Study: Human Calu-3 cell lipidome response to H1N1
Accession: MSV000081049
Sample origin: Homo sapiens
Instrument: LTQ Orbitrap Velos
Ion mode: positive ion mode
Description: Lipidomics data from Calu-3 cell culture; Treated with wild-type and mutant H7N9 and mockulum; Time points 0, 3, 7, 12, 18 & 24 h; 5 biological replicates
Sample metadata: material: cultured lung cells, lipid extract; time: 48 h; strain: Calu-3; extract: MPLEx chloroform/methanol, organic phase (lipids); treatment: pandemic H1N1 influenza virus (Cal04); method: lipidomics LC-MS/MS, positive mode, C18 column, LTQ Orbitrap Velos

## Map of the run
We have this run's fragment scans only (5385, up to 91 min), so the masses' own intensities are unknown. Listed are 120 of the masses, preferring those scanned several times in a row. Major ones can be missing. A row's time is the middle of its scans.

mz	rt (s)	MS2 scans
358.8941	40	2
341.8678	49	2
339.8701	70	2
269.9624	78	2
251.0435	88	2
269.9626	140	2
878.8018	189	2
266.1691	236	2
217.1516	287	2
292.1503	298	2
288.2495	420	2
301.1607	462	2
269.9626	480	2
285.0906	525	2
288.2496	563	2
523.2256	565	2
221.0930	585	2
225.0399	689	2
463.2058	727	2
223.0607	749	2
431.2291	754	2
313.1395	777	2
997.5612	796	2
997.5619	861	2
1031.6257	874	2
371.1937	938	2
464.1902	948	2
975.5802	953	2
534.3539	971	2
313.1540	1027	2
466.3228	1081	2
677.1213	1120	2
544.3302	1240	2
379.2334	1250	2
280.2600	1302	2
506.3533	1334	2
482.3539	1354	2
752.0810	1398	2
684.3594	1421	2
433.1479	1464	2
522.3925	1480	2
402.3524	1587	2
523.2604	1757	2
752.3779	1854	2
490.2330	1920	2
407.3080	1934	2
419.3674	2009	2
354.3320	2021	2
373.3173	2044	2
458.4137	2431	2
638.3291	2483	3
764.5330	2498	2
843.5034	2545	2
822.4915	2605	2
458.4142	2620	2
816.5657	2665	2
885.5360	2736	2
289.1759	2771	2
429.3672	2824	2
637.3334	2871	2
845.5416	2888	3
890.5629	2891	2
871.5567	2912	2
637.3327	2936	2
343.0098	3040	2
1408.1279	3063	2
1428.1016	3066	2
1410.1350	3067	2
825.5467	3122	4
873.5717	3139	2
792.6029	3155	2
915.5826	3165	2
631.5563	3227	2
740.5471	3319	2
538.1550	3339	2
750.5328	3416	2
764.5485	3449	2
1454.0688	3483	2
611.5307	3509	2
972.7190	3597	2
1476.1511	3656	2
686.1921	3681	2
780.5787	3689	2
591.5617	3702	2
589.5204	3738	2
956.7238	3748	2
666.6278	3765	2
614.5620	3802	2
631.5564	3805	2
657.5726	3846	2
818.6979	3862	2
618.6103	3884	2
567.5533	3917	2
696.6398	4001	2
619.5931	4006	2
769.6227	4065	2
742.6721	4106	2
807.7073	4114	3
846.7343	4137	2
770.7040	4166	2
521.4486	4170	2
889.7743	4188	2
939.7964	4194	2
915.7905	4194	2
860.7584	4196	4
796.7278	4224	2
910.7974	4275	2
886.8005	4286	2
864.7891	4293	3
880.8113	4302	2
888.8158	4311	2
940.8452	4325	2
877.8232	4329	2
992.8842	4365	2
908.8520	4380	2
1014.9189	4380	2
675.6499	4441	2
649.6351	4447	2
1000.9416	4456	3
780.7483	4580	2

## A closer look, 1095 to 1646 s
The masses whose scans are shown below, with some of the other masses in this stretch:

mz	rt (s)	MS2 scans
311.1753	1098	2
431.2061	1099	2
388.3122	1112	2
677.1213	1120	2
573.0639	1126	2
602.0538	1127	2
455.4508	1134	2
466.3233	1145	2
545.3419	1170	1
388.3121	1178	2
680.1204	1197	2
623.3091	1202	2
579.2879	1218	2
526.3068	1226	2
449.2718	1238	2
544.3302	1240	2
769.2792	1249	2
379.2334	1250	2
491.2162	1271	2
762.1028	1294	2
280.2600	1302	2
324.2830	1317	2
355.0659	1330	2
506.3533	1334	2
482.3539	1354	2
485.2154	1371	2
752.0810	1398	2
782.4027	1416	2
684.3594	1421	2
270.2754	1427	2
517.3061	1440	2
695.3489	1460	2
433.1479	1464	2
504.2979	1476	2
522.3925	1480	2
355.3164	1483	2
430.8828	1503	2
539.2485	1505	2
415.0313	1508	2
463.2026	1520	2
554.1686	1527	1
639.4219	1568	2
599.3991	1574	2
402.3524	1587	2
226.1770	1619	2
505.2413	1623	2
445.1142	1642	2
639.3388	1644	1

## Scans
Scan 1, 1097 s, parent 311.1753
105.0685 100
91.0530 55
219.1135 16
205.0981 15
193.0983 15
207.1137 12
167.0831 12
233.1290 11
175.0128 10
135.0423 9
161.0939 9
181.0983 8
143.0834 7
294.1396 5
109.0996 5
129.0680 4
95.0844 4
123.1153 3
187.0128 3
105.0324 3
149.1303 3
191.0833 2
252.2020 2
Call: Ion formula probably C19H23N2O2+. A better scan would help confirm this.

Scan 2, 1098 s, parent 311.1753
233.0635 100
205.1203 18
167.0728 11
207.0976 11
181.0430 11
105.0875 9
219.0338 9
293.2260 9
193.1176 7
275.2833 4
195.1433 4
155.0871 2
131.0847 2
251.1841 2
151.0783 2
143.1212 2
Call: Ion formula probably C19H23N2O2+. A better scan would help confirm this. Some main peaks are unassigned, so the spectrum may be mixed.

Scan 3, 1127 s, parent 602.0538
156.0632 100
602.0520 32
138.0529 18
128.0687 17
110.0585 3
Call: Formula candidates: C27H17NNaO14+, score 0.12.

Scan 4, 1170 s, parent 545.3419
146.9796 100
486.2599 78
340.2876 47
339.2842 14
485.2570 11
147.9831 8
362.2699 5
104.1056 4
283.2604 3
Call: Ion formula C26H52NNaO7P+; adduct and structure open. The selected precursor is its M+1 isotope peak.

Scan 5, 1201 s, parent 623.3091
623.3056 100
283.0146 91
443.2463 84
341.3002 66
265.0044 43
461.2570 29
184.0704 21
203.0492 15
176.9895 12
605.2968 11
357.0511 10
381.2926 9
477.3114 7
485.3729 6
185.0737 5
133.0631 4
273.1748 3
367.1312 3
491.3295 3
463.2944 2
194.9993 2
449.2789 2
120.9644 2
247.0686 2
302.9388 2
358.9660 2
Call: Mass differences fit H2O to 605.2968, C6H10O5 to 461.2570, C6H12O6 to 443.2463.

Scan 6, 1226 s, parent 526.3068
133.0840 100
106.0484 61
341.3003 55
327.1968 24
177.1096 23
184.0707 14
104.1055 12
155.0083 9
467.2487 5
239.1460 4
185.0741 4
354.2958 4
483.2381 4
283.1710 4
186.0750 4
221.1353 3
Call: Ion formula probably C33H40N3O3+. A better scan would help confirm this.

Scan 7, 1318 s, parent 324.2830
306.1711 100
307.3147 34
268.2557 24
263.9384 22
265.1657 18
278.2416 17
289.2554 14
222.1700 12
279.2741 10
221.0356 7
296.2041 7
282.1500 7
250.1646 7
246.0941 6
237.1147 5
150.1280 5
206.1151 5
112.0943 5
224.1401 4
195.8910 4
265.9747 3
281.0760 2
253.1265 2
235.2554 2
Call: Mass differences fit C2H6O to 278.2416.

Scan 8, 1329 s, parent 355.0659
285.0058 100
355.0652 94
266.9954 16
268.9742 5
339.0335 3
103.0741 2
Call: Likely siloxane background ion. Estimated probability 0.95.

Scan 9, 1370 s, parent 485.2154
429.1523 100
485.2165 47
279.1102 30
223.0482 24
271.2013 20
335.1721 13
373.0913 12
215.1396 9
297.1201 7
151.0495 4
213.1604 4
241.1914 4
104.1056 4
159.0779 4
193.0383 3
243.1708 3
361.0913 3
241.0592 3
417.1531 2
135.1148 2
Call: Ion formula probably C25H34NaO8+. A better scan would help confirm this. Estimated probability 0.68.
Peak assignments:
485.2165 = C25H34NaO8+ precursor
429.1523 = C21H26NaO8+
373.0913 = C17H18NaO8+
215.1396 = C13H20NaO+

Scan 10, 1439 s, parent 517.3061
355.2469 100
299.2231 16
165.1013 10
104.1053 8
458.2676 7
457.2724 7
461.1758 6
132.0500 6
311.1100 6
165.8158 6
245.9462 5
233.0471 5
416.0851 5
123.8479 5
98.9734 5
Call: Ion formula probably C25H51KO6P+. This ion alone may not settle the call.

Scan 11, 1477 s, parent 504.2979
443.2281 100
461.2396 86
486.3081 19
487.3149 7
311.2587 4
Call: Formula candidates: C28H42NO7+, score 0.09.

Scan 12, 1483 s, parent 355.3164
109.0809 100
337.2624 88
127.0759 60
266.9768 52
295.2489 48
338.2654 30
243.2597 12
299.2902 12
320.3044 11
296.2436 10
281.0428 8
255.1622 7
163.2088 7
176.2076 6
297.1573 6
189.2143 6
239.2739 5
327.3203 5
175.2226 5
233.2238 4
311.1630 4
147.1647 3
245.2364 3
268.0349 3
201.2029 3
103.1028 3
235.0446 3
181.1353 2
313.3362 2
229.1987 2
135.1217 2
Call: Mass differences fit C3H9N to 296.2436. Low-mass fragments fit 127.0759 C7H11O2+.

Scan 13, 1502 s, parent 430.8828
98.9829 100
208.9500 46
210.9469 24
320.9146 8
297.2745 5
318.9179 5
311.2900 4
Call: Likely inorganic or metal-containing ion. Estimated probability 0.80.

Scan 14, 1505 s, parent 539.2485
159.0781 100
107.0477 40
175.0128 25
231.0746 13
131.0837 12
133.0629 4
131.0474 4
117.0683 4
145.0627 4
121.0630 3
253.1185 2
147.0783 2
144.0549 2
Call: [M+Na]+ of C29H35F3N2O3, probably Siponimod, CCc1cc(C(C)=NOCc2ccc(C3CCCCC3)c(C(F)(F)F)c2)ccc1CN1CC(C(=O)O)C1. A better scan would help confirm this. Estimated probability 0.88.
Peak assignments:
159.0781 = C9H12NaO+
133.0629 = C7H10NaO+
107.0477 = C5H8NaO+
Candidates for C29H35F3N2O3 [M+Na]+, with the chance of each:
Siponimod, CCc1cc(C(C)=NOCc2ccc(C3CCCCC3)c(C(F)(F)F)c2)ccc1CN1CC(C(=O)O)C1, p=0.88
none of these, p=0.12

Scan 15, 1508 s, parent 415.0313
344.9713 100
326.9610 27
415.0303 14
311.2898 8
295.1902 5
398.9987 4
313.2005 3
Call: Likely inorganic or metal-containing ion. Estimated probability 0.80.

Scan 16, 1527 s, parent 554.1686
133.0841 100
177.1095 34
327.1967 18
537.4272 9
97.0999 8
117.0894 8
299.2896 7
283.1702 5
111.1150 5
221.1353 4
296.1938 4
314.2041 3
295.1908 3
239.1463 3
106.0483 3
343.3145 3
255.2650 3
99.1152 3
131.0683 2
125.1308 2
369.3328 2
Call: No annotation.

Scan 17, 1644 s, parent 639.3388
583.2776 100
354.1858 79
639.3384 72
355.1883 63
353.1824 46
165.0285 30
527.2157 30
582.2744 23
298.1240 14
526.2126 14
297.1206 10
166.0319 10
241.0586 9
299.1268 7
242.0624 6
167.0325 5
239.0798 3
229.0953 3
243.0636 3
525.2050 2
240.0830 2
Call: Mass differences fit C4H8 to 583.2776. Low-mass fragments fit 165.0285 C7H5N2O3+.

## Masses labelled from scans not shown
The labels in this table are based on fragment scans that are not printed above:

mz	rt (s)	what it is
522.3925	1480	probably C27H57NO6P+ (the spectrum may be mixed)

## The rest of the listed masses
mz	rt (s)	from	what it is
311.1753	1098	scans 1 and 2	tentatively C19H23N2O2+
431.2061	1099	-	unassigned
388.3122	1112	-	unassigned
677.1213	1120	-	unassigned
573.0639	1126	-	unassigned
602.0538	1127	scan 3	unassigned
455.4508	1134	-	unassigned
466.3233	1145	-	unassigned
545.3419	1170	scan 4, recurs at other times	perhaps an isotope peak of C26H52NNaO7P+ (perhaps background, or a peak's tail)
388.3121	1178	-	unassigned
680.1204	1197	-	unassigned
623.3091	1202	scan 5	unassigned
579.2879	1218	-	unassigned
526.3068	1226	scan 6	tentatively C33H40N3O3+
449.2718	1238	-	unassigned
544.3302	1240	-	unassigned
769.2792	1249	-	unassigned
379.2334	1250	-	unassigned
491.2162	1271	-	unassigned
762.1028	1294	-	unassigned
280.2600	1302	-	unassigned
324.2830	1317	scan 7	unassigned
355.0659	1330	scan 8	probably a siloxane background ion
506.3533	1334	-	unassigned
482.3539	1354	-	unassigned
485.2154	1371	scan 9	tentatively C25H34NaO8+
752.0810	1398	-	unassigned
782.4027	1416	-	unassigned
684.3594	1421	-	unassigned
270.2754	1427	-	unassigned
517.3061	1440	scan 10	tentatively C25H51KO6P+
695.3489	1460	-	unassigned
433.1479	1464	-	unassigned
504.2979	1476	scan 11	unassigned
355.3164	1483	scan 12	unassigned
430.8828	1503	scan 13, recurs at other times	probably an inorganic or metal-containing ion (perhaps background, or a peak's tail)
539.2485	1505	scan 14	likely Siponimod, C29H35F3N2O3 [M+Na]+
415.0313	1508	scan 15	probably an inorganic or metal-containing ion
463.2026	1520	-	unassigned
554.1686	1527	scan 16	unassigned
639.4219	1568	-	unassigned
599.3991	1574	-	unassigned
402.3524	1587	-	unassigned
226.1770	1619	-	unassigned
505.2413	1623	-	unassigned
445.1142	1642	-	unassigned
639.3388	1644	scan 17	unassigned